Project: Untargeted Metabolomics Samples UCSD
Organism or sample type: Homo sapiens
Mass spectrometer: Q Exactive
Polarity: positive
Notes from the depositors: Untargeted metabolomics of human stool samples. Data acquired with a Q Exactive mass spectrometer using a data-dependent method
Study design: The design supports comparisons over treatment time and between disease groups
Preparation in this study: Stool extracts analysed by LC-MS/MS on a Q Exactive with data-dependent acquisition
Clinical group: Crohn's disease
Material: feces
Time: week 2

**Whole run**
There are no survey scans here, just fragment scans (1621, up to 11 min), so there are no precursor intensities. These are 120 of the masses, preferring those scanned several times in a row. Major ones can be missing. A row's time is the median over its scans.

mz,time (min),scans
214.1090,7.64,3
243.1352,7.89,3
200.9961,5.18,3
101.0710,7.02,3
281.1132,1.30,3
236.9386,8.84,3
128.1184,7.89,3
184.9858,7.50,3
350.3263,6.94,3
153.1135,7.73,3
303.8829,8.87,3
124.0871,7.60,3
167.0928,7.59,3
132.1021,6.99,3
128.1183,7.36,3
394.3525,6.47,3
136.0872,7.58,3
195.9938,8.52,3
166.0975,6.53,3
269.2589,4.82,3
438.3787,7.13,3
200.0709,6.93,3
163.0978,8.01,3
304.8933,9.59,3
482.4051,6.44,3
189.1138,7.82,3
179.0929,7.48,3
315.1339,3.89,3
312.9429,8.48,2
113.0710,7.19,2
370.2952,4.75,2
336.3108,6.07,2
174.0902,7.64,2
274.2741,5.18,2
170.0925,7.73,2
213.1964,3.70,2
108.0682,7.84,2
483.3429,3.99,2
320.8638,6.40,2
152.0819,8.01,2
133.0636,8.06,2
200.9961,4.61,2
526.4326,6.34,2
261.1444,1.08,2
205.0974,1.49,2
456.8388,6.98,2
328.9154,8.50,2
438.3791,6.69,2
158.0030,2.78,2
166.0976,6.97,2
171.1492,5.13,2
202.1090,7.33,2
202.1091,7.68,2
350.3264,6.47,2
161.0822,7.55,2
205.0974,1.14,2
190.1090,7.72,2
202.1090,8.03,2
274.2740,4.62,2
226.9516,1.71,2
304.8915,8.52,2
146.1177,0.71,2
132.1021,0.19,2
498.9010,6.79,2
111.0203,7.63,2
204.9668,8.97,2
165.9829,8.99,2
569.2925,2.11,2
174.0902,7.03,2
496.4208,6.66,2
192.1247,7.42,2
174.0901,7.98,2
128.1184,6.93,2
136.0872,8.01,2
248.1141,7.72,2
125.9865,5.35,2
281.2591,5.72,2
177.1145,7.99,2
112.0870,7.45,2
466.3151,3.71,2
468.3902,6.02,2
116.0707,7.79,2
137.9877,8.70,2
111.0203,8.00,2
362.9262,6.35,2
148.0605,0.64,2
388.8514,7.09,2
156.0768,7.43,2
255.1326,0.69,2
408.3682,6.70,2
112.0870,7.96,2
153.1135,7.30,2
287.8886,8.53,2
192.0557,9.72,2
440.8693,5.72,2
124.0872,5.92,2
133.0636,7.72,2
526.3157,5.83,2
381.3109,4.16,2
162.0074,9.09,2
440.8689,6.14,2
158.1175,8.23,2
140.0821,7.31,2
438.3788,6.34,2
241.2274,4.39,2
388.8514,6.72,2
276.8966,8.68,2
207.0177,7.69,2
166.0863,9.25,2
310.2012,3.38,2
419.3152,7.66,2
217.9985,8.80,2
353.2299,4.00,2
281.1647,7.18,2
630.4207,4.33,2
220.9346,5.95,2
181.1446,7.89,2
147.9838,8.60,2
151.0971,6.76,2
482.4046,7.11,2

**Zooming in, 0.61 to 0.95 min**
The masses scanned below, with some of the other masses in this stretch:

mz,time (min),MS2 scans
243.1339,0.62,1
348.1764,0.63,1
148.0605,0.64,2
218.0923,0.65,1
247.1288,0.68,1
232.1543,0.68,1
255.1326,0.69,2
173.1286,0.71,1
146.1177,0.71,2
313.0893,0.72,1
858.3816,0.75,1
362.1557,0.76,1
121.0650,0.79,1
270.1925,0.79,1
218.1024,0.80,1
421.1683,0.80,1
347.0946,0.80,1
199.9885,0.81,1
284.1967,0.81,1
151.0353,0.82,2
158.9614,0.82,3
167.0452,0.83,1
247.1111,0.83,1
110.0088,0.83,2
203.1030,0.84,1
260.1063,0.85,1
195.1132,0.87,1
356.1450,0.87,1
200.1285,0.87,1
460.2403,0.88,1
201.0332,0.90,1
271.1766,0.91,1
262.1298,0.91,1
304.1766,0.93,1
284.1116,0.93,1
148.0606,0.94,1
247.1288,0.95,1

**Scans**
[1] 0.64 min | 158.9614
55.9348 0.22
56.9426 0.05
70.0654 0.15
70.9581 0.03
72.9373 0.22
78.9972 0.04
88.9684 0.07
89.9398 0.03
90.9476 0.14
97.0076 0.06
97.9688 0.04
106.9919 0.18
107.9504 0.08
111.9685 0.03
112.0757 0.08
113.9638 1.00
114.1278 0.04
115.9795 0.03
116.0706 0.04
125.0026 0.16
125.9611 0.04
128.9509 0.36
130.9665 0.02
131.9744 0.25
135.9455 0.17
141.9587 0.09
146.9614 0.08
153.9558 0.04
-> Reads as salt cluster ion.

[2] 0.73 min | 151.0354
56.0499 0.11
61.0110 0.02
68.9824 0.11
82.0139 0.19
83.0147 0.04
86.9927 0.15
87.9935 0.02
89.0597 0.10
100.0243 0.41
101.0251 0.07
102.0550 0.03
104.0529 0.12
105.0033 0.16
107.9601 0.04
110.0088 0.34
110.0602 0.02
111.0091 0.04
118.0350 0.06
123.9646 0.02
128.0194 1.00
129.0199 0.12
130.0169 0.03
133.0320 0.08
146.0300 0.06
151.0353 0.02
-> Likely magnesium adduct ion: MgC5H7N2O2+.

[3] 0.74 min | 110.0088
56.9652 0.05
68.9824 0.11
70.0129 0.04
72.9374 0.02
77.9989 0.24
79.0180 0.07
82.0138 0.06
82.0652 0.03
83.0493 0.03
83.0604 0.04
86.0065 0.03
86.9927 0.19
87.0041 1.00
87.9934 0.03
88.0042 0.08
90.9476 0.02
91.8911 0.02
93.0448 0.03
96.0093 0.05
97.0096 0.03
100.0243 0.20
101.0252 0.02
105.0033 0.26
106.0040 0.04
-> Likely magnesium adduct ion: MgC3H4NO2+.

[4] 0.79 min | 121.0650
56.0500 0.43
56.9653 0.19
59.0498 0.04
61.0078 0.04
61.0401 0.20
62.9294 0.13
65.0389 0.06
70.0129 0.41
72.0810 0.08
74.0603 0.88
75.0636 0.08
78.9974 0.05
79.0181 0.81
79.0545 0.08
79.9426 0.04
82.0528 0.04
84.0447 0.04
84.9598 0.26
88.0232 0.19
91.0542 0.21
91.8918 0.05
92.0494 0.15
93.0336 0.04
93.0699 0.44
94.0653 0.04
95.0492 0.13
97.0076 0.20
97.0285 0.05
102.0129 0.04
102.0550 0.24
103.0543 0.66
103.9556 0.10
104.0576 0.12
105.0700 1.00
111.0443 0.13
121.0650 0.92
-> Losses from the precursor: H2O to 103.0543, CO to 93.0699, CH2O to 91.0542, C3H6 to 79.0181. The ion is C8H9O+.

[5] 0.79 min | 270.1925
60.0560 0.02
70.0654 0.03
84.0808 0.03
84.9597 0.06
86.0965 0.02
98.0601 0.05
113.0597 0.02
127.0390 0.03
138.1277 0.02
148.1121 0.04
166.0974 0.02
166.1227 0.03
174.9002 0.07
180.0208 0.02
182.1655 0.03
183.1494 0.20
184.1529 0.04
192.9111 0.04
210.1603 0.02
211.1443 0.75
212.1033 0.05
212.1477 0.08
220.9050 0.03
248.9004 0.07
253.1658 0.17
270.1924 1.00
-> Losses from the precursor: NH3 to 253.1658. Tentatively cyclo(L-Leu-Arg), CC(C)CC1NC(=O)C(CCCNC(=N)N)NC1=O or a related isomer (C12H23N5O2, [M+H]+).
Possible structures for C12H23N5O2 [M+H]+ (probability): cyclo(L-Leu-Arg), CC(C)CC1NC(=O)C(CCCNC(=N)N)NC1=O 36%; CCC(C)C1NC(=O)C(CCCNC(=N)N)NC1=O (in silico) 8%; none of these 56%

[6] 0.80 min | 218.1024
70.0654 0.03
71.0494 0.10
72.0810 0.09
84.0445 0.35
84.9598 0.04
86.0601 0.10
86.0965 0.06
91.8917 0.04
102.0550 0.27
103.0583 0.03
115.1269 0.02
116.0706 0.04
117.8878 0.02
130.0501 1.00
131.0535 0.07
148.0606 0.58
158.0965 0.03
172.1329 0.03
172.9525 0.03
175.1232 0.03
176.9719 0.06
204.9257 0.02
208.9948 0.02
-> Likely formula C9H15NO5 ([M+H]+, ion C9H16NO5+).
Possible structures for C9H15NO5 [M+H]+ (probability): 2-(butanoylamino)pentanedioic acid, CCCC(=O)NC(CCC(=O)O)C(=O)O 43%; none of these 57%

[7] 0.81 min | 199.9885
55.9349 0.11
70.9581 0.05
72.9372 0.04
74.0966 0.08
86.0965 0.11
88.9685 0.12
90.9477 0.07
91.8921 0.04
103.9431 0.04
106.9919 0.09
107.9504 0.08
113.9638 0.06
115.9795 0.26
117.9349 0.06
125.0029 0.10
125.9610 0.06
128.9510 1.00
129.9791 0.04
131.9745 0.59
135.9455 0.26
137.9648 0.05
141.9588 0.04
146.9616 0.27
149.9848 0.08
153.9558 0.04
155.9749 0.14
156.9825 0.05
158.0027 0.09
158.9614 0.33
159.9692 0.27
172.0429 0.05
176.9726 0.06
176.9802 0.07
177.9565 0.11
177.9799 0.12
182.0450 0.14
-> Reads as inorganic or metal-containing ion.

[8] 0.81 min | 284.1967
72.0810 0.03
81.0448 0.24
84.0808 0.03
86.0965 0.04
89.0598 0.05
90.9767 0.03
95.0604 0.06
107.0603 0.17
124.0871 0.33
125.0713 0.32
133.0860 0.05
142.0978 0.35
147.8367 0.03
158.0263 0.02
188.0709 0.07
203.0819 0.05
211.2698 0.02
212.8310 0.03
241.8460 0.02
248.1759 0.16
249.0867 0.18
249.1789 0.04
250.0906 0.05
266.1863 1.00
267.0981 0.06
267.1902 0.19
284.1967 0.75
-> Likely formula C14H25N3O3 ([M+H]+, ion C14H26N3O3+).
Possible structures for C14H25N3O3 [M+H]+ (probability): CCCCCC(O)CC(=O)NC(CO)Cc1cnc[nH]1 (in silico) 6%; O=C(CCCCCCCO)NC(CO)Cc1cnc[nH]1 (in silico) 3%; CCC(O)CCCCC(=O)NC(CO)Cc1cnc[nH]1 (in silico) 3%; none of these 88%

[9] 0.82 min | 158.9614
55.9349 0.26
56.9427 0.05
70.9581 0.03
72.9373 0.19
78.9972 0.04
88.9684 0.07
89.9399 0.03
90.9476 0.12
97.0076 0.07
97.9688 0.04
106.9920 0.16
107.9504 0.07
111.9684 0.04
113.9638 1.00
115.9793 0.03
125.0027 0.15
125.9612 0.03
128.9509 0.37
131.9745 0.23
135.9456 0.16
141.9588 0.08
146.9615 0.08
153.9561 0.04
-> Reads as salt cluster ion.

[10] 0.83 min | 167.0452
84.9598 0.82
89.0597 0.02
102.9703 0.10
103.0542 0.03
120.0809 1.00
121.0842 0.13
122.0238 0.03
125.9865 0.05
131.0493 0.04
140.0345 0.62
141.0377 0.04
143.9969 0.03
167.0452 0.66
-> Likely calcium adduct ion: CaCH11N4O3+.

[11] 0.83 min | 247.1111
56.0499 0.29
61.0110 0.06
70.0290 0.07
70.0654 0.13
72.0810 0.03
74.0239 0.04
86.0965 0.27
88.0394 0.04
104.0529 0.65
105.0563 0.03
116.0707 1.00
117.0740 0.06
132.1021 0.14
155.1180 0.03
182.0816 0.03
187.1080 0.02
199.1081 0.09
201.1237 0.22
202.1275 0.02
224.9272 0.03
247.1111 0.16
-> Likely Methionylproline, CSCCC(N)C(=O)N1CCCC1C(=O)O or a close isomer (C10H18N2O3S, [M+H]+).

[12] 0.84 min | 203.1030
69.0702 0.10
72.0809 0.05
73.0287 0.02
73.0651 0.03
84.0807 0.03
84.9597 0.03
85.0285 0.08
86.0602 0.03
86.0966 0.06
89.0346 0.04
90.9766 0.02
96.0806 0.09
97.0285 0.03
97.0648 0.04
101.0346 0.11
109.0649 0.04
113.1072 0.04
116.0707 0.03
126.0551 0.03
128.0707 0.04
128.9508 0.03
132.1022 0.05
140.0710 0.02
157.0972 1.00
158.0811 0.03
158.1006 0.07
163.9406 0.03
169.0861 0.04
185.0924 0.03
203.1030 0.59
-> Likely formula C8H14N2O4 ([M+H]+, ion C8H15N2O4+).
Possible structures for C8H14N2O4 [M+H]+ (probability): CCC(C)C(NC(=O)C(N)=O)C(=O)O (in silico) 8%; CC(C)CC(NC(=O)C(N)=O)C(=O)O (in silico) 4%; none of these 88%

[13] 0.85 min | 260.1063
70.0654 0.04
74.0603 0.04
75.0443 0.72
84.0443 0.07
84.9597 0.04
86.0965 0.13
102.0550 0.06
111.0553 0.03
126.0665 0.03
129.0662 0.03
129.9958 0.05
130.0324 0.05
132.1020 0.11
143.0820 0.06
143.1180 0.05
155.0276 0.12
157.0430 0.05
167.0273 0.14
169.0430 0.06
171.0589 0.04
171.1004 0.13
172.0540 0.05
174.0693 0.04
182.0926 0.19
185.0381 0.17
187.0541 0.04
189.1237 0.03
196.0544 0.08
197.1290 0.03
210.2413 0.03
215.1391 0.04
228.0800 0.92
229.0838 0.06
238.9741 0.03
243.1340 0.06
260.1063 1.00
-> Losses from the precursor: CH4O to 228.0800. Fragments with one fitting formula: 132.1020 C6H14NO2+, 102.0550 C4H8NO2+, 86.0965 C5H12N+, 84.0443 C4H6NO+, 75.0443 C3H7O2+. Candidate ion formulas, none certain: C10H18N3O3S+, score 0.85. If right, neutral C10H17N3O3S, [M+H]+. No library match.

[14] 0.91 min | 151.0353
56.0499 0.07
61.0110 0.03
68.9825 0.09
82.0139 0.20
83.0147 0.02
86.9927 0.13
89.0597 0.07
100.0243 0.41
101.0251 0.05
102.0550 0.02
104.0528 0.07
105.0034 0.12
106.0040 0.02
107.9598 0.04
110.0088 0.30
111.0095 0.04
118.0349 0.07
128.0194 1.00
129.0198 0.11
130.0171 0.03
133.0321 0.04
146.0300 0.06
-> Likely magnesium adduct ion: MgC5H7N2O2+.

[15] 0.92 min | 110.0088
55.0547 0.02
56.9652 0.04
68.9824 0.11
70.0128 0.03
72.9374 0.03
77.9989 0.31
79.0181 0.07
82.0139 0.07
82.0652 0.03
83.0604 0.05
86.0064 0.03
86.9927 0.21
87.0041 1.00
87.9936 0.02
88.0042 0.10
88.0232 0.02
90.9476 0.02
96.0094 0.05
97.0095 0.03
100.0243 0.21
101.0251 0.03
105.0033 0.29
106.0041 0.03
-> Likely magnesium adduct ion: MgC3H4NO2+.

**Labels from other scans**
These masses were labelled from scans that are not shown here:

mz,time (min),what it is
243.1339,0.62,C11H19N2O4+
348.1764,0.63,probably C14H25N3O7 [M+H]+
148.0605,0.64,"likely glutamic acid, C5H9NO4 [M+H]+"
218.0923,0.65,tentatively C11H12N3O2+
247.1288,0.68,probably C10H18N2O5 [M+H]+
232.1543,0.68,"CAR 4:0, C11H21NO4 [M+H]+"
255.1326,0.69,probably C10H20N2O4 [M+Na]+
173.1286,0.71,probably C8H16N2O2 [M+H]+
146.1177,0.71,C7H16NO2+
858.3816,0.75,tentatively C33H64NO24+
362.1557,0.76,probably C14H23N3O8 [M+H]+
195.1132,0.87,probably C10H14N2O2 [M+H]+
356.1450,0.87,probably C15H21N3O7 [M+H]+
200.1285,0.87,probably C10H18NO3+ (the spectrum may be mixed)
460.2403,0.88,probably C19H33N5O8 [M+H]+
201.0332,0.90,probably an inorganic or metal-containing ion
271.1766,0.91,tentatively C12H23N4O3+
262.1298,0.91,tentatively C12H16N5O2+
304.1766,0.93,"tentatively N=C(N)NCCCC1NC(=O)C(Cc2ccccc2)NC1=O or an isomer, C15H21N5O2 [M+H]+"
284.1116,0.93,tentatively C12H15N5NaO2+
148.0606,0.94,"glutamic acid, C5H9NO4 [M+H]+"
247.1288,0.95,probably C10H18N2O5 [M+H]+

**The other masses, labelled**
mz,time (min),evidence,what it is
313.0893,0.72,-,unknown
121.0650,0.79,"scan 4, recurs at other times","probably C8H9O+ (perhaps background, or a peak's tail)"
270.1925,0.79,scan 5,"tentatively cyclo(L-Leu-Arg) or an isomer, C12H23N5O2 [M+H]+"
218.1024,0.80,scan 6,probably C9H15NO5 [M+H]+
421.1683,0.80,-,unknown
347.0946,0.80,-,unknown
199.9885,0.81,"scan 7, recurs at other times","probably an inorganic or metal-containing ion (perhaps background, or a peak's tail)"
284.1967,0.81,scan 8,probably C14H25N3O3 [M+H]+
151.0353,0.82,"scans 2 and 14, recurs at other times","probably a magnesium adduct ion (perhaps background, or a peak's tail)"
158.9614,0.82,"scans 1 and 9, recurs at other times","probably a salt cluster ion (perhaps background, or a peak's tail)"
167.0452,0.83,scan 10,probably a calcium adduct ion
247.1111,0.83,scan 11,"likely Methionylproline or an isomer, C10H18N2O3S [M+H]+"
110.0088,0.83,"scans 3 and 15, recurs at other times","probably a magnesium adduct ion (perhaps background, or a peak's tail)"
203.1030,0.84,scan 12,probably C8H14N2O4 [M+H]+
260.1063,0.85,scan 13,unknown